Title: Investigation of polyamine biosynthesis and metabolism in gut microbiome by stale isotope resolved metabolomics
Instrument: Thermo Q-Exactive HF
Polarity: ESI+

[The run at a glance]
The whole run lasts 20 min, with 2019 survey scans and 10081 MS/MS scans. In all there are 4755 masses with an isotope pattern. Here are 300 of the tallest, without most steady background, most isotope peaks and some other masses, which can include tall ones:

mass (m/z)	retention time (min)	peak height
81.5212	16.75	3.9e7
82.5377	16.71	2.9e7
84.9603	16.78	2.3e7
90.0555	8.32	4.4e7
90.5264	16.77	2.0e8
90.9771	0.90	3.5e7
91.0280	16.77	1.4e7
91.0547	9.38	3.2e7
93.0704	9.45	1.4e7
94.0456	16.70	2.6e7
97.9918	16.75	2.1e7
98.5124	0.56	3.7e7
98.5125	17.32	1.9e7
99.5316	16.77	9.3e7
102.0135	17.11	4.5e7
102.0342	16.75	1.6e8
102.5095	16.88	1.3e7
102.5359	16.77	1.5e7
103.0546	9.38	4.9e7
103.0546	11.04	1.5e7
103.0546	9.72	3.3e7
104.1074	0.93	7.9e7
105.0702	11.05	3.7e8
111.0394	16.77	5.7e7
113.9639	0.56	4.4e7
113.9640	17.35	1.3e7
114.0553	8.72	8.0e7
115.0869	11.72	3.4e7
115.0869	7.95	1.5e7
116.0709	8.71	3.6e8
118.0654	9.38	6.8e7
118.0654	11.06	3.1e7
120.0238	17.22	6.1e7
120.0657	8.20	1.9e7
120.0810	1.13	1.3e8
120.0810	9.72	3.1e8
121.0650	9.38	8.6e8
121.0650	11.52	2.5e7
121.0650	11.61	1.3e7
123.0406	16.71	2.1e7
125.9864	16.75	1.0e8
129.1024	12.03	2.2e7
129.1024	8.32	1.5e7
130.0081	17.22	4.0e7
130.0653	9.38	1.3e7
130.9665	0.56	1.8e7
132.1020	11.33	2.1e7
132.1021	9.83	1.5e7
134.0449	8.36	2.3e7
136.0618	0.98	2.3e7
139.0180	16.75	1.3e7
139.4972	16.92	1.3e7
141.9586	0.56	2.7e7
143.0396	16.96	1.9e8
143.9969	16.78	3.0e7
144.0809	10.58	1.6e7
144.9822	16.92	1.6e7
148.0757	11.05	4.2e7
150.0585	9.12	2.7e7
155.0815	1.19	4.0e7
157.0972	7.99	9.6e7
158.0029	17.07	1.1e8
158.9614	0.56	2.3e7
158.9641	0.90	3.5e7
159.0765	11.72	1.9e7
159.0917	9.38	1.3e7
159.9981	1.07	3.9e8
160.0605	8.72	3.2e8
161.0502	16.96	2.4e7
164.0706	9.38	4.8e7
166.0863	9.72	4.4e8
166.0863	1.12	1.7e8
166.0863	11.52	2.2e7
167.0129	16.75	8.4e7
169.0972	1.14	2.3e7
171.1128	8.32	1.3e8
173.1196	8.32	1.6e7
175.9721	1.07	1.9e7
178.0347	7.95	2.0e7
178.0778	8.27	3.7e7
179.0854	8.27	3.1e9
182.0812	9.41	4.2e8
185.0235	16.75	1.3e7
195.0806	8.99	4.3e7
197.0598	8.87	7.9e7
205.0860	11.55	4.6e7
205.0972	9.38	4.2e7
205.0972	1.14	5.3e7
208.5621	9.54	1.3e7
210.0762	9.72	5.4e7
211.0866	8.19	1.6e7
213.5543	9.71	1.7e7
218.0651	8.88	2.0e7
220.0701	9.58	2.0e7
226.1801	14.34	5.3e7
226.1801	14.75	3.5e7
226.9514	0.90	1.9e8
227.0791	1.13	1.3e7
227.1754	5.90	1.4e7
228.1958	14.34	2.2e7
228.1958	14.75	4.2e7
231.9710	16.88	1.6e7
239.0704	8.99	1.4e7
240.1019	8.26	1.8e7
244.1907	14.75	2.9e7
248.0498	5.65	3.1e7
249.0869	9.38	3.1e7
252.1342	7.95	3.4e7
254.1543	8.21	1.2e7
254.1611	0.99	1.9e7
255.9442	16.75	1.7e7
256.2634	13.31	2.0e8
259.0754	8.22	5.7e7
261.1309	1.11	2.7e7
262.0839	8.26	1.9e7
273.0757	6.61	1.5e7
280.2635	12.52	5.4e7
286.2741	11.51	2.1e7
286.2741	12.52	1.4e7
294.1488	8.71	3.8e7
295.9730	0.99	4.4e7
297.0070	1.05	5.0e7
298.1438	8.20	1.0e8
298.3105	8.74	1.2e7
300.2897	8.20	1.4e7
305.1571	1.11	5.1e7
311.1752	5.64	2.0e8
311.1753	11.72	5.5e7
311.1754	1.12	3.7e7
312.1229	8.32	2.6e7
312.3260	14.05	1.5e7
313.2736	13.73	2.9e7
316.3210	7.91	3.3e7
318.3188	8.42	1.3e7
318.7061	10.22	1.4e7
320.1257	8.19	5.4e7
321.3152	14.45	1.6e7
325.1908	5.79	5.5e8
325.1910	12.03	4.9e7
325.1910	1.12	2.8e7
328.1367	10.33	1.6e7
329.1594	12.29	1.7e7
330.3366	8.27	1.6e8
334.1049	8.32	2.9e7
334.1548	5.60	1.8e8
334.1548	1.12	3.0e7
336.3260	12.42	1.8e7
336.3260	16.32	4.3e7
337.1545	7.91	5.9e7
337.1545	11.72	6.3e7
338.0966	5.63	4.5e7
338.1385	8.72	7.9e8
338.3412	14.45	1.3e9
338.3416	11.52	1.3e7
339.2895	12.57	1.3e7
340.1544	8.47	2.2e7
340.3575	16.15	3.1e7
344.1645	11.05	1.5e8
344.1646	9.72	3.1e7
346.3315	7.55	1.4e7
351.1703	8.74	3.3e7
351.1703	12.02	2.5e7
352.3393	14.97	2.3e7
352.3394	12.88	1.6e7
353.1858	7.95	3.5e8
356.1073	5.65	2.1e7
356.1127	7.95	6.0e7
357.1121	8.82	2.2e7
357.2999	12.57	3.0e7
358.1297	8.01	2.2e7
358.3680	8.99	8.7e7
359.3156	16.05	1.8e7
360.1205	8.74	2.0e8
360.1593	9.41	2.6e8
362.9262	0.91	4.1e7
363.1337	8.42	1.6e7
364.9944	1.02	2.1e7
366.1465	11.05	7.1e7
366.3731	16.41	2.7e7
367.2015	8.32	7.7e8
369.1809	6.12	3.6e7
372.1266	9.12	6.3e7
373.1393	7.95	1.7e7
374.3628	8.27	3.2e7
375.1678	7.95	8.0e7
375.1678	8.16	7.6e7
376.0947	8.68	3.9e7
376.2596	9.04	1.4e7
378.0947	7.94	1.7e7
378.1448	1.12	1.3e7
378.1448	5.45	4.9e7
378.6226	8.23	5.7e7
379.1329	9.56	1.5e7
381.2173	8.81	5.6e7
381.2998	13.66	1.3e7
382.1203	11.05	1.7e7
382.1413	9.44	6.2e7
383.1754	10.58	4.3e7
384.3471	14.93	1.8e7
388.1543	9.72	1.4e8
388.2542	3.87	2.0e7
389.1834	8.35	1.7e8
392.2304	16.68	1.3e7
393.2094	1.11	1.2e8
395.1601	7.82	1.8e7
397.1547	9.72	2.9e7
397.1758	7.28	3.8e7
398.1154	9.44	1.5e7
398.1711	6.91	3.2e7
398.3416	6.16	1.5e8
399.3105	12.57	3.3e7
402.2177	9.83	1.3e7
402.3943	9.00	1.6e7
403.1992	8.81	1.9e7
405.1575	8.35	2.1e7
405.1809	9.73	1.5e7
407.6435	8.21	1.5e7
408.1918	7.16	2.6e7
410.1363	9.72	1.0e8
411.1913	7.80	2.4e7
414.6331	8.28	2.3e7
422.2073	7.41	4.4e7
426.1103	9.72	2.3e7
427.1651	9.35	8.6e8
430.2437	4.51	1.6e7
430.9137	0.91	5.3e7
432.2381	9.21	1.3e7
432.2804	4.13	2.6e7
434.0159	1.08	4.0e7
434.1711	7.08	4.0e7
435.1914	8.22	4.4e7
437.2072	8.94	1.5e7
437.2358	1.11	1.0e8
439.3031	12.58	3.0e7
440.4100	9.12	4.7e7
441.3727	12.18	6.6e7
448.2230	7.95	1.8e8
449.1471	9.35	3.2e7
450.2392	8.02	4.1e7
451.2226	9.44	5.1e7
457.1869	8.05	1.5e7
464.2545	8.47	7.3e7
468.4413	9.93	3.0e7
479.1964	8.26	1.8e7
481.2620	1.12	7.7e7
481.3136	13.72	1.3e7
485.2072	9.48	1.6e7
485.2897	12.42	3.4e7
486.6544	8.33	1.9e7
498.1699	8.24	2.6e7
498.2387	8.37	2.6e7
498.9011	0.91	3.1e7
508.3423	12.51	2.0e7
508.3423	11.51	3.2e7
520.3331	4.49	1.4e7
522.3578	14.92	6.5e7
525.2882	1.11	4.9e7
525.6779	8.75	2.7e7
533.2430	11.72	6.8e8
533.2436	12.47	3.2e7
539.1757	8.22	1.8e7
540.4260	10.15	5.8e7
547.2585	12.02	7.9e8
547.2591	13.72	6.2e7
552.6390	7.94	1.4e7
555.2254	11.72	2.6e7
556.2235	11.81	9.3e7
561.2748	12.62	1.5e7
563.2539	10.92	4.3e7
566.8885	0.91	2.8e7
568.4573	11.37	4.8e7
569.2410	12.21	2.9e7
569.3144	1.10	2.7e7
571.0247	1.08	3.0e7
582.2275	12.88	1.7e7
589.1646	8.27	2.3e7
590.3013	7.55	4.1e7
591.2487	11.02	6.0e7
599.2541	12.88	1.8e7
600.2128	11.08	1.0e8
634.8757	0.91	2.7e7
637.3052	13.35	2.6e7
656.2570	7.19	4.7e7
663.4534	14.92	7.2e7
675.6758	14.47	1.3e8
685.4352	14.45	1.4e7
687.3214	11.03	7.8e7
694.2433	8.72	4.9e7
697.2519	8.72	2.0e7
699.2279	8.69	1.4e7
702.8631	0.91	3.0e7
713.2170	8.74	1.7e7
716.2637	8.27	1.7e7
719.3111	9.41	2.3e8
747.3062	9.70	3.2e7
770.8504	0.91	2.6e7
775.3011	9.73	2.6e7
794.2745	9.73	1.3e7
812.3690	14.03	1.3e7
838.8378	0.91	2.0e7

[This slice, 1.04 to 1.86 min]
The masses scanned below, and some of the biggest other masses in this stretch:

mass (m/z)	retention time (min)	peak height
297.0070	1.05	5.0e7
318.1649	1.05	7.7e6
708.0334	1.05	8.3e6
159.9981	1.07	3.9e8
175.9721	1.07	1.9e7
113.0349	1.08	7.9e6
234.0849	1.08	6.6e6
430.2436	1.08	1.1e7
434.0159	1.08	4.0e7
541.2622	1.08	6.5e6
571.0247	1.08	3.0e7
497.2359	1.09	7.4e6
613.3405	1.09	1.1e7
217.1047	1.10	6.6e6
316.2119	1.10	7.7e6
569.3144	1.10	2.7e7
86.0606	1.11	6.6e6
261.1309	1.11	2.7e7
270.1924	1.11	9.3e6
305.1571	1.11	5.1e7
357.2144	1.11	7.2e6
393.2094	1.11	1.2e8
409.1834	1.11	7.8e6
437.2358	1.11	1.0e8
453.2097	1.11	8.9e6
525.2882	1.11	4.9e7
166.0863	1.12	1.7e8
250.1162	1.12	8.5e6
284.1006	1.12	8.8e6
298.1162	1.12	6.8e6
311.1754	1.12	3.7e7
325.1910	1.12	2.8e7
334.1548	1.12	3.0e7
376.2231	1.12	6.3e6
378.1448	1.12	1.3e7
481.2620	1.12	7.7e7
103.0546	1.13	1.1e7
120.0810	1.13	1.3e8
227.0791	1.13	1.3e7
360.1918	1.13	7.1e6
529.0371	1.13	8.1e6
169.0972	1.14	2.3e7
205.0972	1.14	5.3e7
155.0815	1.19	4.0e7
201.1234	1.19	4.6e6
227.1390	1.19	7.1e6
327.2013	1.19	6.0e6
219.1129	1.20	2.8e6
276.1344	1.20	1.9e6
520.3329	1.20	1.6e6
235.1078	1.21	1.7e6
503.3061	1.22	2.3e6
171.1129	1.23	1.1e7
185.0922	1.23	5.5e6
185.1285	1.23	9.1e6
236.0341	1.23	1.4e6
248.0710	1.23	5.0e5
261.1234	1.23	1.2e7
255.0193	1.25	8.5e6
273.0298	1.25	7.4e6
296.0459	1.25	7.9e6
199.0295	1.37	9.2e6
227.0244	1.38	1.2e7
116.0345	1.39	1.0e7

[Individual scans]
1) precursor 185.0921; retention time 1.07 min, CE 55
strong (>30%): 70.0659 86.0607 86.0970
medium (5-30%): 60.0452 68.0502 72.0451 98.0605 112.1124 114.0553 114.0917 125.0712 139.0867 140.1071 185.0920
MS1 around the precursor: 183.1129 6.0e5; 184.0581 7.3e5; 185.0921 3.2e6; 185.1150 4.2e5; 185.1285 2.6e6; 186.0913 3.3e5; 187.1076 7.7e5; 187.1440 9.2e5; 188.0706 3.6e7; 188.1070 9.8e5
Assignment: Peaks explained: 114.0553 C5H8NO2+, 86.0970 C5H12N+, 86.0607 C4H8NO+, 72.0451 C3H6NO+, 70.0659 C4H8N+, 60.0452 C2H6NO+. Composition C8H13N2O3+; not identified further. Confidence 1.00. Likely class: Carboxylic acids and derivatives.
Ranked candidates for C8H12N2O3 [M+H]+: S,R,R-cyclo(Ala, OHPro), CC1N=C(O)C2CC(O)CN2C1=O 0.22; O=C1NC(CO)C(=O)N2CCCC12 0.04; none of these 0.74

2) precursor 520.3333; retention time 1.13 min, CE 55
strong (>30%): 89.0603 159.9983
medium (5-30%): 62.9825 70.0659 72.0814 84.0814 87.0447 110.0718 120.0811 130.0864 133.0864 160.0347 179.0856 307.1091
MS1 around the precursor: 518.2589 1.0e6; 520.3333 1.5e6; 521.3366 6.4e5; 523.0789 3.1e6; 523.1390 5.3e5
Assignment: Peaks explained: 133.0864 C6H13O3+, 89.0603 C4H9O2+, 87.0447 C4H7O2+. Ion formula probably C22H50NO12+. Confidence 0.61.

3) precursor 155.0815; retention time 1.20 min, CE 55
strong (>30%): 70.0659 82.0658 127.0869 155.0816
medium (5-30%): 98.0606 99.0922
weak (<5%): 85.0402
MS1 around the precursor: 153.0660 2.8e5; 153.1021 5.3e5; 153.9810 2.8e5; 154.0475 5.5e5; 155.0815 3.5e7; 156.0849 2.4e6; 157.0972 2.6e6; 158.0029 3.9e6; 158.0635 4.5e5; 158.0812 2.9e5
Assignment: Peaks explained: 127.0869 C6H11N2O+, 82.0658 C5H8N+, 70.0659 C4H8N+. Composition C7H11N2O2+; not identified further. Confidence 1.00. Likely class: Carboxylic acids and derivatives.

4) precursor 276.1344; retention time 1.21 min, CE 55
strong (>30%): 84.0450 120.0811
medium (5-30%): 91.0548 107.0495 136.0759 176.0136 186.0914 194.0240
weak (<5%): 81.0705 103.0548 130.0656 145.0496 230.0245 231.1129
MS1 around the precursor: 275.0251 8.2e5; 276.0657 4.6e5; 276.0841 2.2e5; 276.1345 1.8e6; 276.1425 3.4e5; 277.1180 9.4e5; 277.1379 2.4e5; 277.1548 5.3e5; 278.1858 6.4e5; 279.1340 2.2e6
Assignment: Assigned product ions: 136.0759 C8H10NO+, 120.0811 C8H10N+, 84.0450 C4H6NO+. Ion formula probably C14H18N3O3+. Confidence 0.63.

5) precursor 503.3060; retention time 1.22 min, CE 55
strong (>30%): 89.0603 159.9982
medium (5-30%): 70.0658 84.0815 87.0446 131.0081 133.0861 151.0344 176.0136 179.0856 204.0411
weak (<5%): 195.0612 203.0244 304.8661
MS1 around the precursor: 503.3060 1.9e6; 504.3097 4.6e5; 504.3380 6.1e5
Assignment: Low-mass fragments fit 133.0861 C6H13O3+, 89.0603 C4H9O2+, 87.0446 C4H7O2+, 84.0815 C5H10N+, 70.0658 C4H8N+. Commonly read as 89.0603 (polyethylene glycol unit), though other structures fit.

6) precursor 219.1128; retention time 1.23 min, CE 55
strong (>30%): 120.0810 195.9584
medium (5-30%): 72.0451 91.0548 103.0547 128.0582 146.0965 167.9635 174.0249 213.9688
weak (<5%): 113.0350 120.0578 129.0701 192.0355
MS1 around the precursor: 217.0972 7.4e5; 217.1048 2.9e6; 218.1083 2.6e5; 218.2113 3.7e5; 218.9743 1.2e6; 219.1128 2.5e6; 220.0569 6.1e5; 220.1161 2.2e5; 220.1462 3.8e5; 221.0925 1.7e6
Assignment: Fragment formulas: 146.0965 C10H12N+, 120.0810 C8H10N+, 103.0547 C8H7+, 91.0548 C7H7+. Likely formula C12H14N2O2 ([M+H]+, ion C12H15N2O2+). Confidence 0.86.
Ranked candidates for C12H14N2O2 [M+H]+: Cyclo(L-Phe-Ala), CC1NC(=O)C(Cc2ccccc2)NC1=O 0.22; none of these 0.78

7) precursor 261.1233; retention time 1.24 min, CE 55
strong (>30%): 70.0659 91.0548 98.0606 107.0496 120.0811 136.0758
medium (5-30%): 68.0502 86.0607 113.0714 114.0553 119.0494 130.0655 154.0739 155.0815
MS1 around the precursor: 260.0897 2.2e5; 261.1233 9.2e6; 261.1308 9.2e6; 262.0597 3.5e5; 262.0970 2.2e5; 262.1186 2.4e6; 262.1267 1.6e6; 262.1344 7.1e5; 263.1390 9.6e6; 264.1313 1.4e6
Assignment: Characteristic ions: 136.0758 tyrosine immonium, 107.0496 hydroxybenzyl, 70.0659 pyrrolinium (proline/pyrrolidine immonium). [M+H]+ of C14H16N2O3. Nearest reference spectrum cyclo(tyrosyl-prolyl), N12CCCC1C(O)=NC(Cc1ccc(O)cc1)C2=O; the fit is partial, so an isomer is as likely. Belongs to Organic acids and derivatives / Carboxylic acids and derivatives.

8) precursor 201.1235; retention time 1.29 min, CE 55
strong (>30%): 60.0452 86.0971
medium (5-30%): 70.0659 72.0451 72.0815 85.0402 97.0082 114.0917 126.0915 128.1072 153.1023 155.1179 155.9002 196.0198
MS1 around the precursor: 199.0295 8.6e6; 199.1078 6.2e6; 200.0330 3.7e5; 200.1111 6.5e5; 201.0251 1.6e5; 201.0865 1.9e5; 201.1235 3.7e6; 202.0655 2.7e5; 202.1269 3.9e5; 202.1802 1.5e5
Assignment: Losses from the precursor: CH2O2 to 155.1179, C5H7NO3 to 72.0815. Likely formula C9H16N2O3 ([M+H]+, ion C9H17N2O3+). This scan alone may not settle the call. Confidence 0.77.

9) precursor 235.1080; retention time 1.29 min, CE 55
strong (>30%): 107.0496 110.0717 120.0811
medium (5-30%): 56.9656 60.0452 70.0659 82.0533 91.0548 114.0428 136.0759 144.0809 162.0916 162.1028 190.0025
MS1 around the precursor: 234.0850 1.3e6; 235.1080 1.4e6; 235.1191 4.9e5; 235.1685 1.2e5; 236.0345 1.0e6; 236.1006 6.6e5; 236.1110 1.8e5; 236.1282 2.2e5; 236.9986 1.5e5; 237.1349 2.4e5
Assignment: Assigned ions: 136.0759 C8H10NO+, 120.0811 C8H10N+, 107.0496 C7H7O+, 91.0548 C7H7+. Ion formula probably C12H15N2O3+. Confidence 0.81.
Ranked candidates for C12H14N2O3 [M+H]+: CYCLO(-PHE-SER), O=C1NC(Cc2ccccc2)C(=O)NC1CO 0.19; cyclo(L-Tyr-Ala), CC1NC(=O)C(Cc2ccc(O)cc2)NC1=O 0.03; none of these 0.78

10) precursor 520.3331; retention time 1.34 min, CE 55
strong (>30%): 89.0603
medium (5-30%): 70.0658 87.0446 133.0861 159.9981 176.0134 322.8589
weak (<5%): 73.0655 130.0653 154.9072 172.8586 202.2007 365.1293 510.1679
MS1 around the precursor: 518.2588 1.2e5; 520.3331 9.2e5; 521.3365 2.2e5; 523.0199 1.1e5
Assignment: Fragments: 133.0861 C6H13O3+, 89.0603 C4H9O2+, 87.0446 C4H7O2+, 73.0655 C4H9O+. [M+NH4]+ of C22H46O12, probably undecaethylene glycol, OCCOCCOCCOCCOCCOCCOCCOCCOCCOCCOCCO. Confidence 0.78. Likely class: Organooxygen compounds.
Ranked candidates for C22H46O12 [M+NH4]+: undecaethylene glycol, OCCOCCOCCOCCOCCOCCOCCOCCOCCOCCOCCO 0.78; CCOC(O)COCCOCCOCCOCCOCCOCCOCCOCCOCCO 0.03; none of these 0.19

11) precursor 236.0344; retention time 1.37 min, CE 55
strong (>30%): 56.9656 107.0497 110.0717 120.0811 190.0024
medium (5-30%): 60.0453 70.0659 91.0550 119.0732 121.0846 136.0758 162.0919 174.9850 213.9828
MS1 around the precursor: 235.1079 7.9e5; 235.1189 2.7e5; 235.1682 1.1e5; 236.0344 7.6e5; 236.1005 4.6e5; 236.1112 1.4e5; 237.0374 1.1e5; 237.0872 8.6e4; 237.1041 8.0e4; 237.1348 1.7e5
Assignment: Low-mass fragments fit 110.0717 C5H8N3+, 70.0659 C4H8N+. Commonly read as 110.0717 (histidine immonium), though other structures fit.

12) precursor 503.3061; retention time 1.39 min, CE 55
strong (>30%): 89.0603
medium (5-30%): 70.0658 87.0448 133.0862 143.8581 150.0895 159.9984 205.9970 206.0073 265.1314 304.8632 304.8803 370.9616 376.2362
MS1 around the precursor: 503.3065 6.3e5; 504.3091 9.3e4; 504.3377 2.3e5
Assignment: Low-mass fragments fit 133.0862 C6H13O3+, 89.0603 C4H9O2+, 87.0448 C4H7O2+, 70.0658 C4H8N+. Commonly read as 89.0603 (polyethylene glycol unit), though other structures fit.

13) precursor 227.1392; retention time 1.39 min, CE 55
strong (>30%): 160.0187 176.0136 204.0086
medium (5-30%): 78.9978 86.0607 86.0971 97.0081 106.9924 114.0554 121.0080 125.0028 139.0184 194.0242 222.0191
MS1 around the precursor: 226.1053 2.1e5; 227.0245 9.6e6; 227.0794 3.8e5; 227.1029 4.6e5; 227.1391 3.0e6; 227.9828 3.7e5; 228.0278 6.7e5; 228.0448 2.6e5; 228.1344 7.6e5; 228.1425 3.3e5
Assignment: Assigned product ions: 86.0971 C5H12N+, 86.0607 C4H8NO+. Likely formula C11H18N2O3 ([M+H]+, ion C11H19N2O3+). Much of the strong signal is not assigned to this ion. The spectrum may be mixed.

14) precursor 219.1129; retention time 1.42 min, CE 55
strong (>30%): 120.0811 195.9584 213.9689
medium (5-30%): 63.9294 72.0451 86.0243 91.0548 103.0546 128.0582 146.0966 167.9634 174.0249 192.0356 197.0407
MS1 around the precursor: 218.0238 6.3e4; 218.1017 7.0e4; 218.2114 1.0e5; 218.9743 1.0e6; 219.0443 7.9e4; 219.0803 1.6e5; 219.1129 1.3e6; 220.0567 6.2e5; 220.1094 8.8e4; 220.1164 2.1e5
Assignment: Fragments: 146.0966 C10H12N+, 120.0811 C8H10N+, 103.0546 C8H7+, 72.0451 C3H6NO+. Likely formula C12H14N2O2 ([M+H]+, ion C12H15N2O2+). Much of the strong signal is not assigned to this ion. The spectrum may be mixed.

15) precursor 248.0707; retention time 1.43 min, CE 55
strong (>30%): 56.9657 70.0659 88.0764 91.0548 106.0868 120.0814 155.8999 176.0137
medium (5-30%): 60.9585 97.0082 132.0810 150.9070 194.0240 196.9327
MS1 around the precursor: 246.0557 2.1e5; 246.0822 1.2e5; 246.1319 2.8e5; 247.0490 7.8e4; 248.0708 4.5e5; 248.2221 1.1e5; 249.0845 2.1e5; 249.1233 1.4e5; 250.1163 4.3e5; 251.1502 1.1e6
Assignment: Low-mass fragments fit 120.0814 C8H10N+, 106.0868 C4H12NO2+, 91.0548 C7H7+, 88.0764 C4H10NO+, 70.0659 C4H8N+. Commonly read as 120.0814 (phenylalanine immonium), 91.0548 (benzyl or tropylium), 70.0659 (proline immonium), though other structures fit.

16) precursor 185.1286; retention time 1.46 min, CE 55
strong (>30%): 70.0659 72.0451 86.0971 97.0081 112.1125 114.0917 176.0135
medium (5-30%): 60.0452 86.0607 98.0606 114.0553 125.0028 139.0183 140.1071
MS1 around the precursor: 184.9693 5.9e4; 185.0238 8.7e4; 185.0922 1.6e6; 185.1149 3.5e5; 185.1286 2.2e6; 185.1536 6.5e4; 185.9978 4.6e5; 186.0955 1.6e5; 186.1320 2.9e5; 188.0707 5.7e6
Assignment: Losses from the precursor: CH3NO to 140.1071. Peaks explained: 112.1125 C7H14N+, 86.0971 C5H12N+, 70.0659 C4H8N+. Ion formula probably C9H17N2O2+. Confidence 0.77. Likely class: Carboxylic acids and derivatives.

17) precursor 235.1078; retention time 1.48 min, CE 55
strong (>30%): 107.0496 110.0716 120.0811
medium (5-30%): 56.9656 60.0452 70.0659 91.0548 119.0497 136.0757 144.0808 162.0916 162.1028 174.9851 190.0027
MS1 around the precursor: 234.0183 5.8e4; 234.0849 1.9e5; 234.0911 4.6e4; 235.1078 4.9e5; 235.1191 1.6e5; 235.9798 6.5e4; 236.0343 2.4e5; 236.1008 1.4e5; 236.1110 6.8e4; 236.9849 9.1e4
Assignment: Peaks explained: 136.0757 C8H10NO+, 120.0811 C8H10N+, 107.0496 C7H7O+, 91.0548 C7H7+. Ion formula probably C12H15N2O3+. Confidence 0.81.
Ranked candidates for C12H14N2O3 [M+H]+: CYCLO(-PHE-SER), O=C1NC(Cc2ccccc2)C(=O)NC1CO 0.20; cyclo(L-Tyr-Ala), CC1NC(=O)C(Cc2ccc(O)cc2)NC1=O 0.03; none of these 0.77

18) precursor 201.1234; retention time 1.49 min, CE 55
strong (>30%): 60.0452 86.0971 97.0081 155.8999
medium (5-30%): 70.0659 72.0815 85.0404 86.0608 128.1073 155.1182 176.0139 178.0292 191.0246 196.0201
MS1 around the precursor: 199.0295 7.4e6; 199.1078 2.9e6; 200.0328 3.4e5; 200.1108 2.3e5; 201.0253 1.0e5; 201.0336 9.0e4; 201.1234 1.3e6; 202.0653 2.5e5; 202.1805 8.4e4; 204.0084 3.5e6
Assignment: Losses from the precursor: CH2O2 to 155.1182, C5H7NO3 to 72.0815. Fragment formulas: 86.0971 C5H12N+, 86.0608 C4H8NO+, 72.0815 C4H10N+, 60.0452 C2H6NO+. Likely formula C9H16N2O3 ([M+H]+, ion C9H17N2O3+). Confidence 0.74.
Ranked candidates for C9H16N2O3 [M+H]+: CC(C)CC1N=C(O)C(CO)N=C1O 0.43; Cyclo-(Ile-Ser), CCC(C)C1NC(=O)C(CO)NC1=O 0.05; none of these 0.52

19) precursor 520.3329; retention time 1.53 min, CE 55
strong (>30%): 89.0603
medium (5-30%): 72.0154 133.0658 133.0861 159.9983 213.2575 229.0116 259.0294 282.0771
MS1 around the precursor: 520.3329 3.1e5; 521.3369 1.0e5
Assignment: Assigned product ions: 213.2575 C15H33+, 133.0861 C6H13O3+, 133.0658 C9H9O+, 89.0603 C4H9O2+. [M+NH4]+ of C22H46O12, probably undecaethylene glycol, OCCOCCOCCOCCOCCOCCOCCOCCOCCOCCOCCO. Confidence 0.84. Likely class: Organooxygen compounds.
Ranked candidates for C22H46O12 [M+NH4]+: undecaethylene glycol, OCCOCCOCCOCCOCCOCCOCCOCCOCCOCCOCCO 0.84; none of these 0.16

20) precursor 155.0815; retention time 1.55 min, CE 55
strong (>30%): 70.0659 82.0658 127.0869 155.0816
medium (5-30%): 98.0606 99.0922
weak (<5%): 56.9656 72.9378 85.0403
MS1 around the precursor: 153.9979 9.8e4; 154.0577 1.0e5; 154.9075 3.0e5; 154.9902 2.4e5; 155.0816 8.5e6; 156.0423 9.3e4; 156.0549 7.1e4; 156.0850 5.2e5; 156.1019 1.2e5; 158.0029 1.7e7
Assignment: Losses from the precursor: CO to 127.0869. Assigned product ions: 127.0869 C6H11N2O+, 70.0659 C4H8N+. [M+H]+ of C7H10N2O2; probably Cyclo-prolylglycine, O=C1NCC(=O)N2CCCC12 or a near isomer. Confidence 0.76.

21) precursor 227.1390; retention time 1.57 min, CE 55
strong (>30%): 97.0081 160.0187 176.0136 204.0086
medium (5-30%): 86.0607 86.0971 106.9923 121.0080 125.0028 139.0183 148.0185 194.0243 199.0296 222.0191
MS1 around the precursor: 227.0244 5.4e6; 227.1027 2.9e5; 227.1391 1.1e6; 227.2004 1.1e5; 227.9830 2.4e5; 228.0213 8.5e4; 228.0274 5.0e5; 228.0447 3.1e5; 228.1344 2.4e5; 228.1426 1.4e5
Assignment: Peaks explained: 86.0971 C5H12N+, 86.0607 C4H8NO+. Likely formula C11H18N2O3 ([M+H]+, ion C11H19N2O3+). Much of the strong signal is not assigned to this ion. The spectrum may be mixed.

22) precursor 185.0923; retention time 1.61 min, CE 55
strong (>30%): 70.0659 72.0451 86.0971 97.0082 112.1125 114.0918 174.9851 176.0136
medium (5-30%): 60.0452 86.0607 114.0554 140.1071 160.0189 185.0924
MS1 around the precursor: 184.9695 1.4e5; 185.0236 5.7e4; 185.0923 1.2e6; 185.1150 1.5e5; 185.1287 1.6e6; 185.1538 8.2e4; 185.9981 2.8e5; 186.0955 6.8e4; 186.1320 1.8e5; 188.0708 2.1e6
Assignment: Fragment formulas: 86.0971 C5H12N+, 72.0451 C3H6NO+, 70.0659 C4H8N+. Ion formula probably C8H13N2O3+. Confidence 0.77. The spectrum may be mixed.

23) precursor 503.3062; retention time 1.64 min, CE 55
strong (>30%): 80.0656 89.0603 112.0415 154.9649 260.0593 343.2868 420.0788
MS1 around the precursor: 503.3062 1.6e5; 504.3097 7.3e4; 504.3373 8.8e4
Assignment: [M+H]+ of C22H46O12, probably undecaethylene glycol, OCCOCCOCCOCCOCCOCCOCCOCCOCCOCCOCCO. Much of the strong signal is not assigned to this ion.

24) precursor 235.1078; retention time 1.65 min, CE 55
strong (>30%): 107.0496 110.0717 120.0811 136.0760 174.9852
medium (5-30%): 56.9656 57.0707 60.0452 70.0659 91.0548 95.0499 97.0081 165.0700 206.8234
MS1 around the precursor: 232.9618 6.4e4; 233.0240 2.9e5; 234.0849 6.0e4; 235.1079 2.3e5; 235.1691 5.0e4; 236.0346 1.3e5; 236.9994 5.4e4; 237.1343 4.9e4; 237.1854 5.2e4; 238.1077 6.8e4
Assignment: Peaks explained: 136.0760 C8H10NO+, 120.0811 C8H10N+, 107.0496 C7H7O+, 91.0548 C7H7+, 70.0659 C4H8N+, 60.0452 C2H6NO+. Tentatively cyclo(L-Tyr-Ala), CC1NC(=O)C(Cc2ccc(O)cc2)NC1=O or a related isomer (C12H14N2O3, [M+H]+). Confidence 0.51. Likely class: Carboxylic acids and derivatives.

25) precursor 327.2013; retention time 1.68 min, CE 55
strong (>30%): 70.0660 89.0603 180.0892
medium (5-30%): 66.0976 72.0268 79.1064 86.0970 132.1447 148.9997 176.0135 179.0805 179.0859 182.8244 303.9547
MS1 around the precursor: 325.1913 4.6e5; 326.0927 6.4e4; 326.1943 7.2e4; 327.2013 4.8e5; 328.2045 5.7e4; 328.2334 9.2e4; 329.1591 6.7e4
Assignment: Low-mass fragments fit 89.0603 C4H9O2+, 86.0970 C5H12N+. Commonly read as 89.0603 (polyethylene glycol unit), 86.0970 (leucine or isoleucine immonium), though other structures fit.

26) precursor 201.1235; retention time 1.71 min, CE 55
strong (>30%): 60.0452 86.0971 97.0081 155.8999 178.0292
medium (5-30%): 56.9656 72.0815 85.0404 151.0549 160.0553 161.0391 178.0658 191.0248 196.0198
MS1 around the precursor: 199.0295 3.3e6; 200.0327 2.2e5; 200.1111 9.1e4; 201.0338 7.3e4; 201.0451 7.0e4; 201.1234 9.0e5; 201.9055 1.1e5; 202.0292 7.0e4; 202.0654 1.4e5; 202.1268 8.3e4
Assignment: Losses from the precursor: C5H7NO3 to 72.0815. Assigned ions: 86.0971 C5H12N+, 85.0404 C3H5N2O+, 72.0815 C4H10N+, 60.0452 C2H6NO+. Likely formula C9H16N2O3 ([M+H]+, ion C9H17N2O3+). Much of the strong signal is not assigned to this ion.

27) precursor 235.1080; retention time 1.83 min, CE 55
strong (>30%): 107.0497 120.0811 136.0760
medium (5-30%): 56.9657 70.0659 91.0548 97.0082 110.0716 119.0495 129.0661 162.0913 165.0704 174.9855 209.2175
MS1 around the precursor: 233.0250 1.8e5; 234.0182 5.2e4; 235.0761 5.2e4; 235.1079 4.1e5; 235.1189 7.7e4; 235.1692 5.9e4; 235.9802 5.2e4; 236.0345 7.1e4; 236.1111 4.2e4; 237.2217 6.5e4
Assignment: Fragment formulas: 136.0760 C8H10NO+, 120.0811 C8H10N+, 107.0497 C7H7O+, 91.0548 C7H7+. Tentatively cyclo(L-Tyr-Ala), CC1NC(=O)C(Cc2ccc(O)cc2)NC1=O or a related isomer (C12H14N2O3, [M+H]+). Confidence 0.53. Likely class: Carboxylic acids and derivatives.

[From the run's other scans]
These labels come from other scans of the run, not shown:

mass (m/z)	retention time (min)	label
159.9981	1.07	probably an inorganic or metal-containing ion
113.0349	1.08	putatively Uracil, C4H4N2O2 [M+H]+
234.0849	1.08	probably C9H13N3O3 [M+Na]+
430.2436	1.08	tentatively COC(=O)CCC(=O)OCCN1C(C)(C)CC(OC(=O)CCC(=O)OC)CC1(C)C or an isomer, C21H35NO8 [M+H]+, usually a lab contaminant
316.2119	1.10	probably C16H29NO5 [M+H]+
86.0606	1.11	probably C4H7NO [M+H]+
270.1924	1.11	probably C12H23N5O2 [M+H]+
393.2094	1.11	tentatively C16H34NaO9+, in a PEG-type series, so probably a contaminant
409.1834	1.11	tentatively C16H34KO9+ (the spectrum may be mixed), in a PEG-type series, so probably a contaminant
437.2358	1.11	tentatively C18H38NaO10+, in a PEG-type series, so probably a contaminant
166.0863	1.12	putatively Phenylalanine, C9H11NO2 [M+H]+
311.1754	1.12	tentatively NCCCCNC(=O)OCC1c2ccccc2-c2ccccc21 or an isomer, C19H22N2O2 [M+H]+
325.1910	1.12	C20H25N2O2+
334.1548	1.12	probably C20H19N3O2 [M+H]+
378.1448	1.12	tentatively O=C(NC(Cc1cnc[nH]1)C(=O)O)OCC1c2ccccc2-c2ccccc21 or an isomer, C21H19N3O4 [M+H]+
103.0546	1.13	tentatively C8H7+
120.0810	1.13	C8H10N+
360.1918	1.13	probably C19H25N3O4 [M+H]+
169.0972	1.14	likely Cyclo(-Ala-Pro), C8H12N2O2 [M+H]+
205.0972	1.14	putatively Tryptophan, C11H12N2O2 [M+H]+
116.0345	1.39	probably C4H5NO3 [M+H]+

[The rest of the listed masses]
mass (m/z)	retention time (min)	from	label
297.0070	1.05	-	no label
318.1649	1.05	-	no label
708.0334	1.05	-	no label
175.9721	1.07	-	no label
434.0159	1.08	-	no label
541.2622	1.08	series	probably a PEG-type polymer or detergent, one of a series 44.026 Da apart in neutral mass
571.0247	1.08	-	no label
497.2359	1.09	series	probably a PEG-type polymer or detergent, one of a series 44.026 Da apart in neutral mass
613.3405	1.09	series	probably a PEG-type polymer or detergent, one of a series 44.026 Da apart in neutral mass
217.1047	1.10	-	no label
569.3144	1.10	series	probably a PEG-type polymer or detergent, one of a series 44.026 Da apart in neutral mass
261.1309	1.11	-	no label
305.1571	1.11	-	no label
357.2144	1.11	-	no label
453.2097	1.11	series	probably a PEG-type polymer or detergent, one of a series 44.026 Da apart in neutral mass
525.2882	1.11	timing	probably [M+Na]+ of the molecule that gives 520.3329 (likely undecaethylene glycol), usually a lab contaminant
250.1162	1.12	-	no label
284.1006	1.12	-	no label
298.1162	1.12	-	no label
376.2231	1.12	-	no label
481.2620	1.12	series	probably a PEG-type polymer or detergent, one of a series 44.026 Da apart in neutral mass
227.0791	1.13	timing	probably [M+Na]+ of the molecule that gives 205.0972 (putatively Tryptophan)
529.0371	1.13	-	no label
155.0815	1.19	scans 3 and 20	likely Cyclo-prolylglycine or an isomer, C7H10N2O2 [M+H]+
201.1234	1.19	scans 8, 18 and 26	probably C9H16N2O3 [M+H]+
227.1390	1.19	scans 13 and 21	probably C11H18N2O3 [M+H]+ (the spectrum may be mixed)
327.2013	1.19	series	probably a PEG-type polymer or detergent, one of a series 44.026 Da apart in neutral mass
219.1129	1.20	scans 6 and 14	probably C12H14N2O2 [M+H]+
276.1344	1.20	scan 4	tentatively C14H18N3O3+
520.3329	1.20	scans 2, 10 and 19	likely undecaethylene glycol, C22H46O12 [M+NH4]+, usually a lab contaminant
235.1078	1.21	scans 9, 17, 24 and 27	tentatively cyclo(L-Tyr-Ala) or an isomer, C12H14N2O3 [M+H]+
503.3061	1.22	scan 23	likely undecaethylene glycol, C22H46O12 [M+H]+ (the spectrum may be mixed), usually a lab contaminant
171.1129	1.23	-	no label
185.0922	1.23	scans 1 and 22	C8H13N2O3+
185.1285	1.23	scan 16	tentatively C9H17N2O2+
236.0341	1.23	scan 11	no label
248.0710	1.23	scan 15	no label
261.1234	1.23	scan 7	tentatively cyclo(tyrosyl-prolyl) or an isomer, C14H16N2O3 [M+H]+
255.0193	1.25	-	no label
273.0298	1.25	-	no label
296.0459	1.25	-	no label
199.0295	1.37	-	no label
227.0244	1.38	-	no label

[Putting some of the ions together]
- At 1.14 min, 2 masses probably come from one molecule, putatively Tryptophan (C11H12N2O2): 205.0972 [M+H]+ and 227.0791 [M+Na]+.
- At 1.20 min, 2 masses probably come from one molecule, likely undecaethylene glycol (C22H46O12), usually a lab contaminant: 520.3329 [M+NH4]+ and 525.2882 [M+Na]+.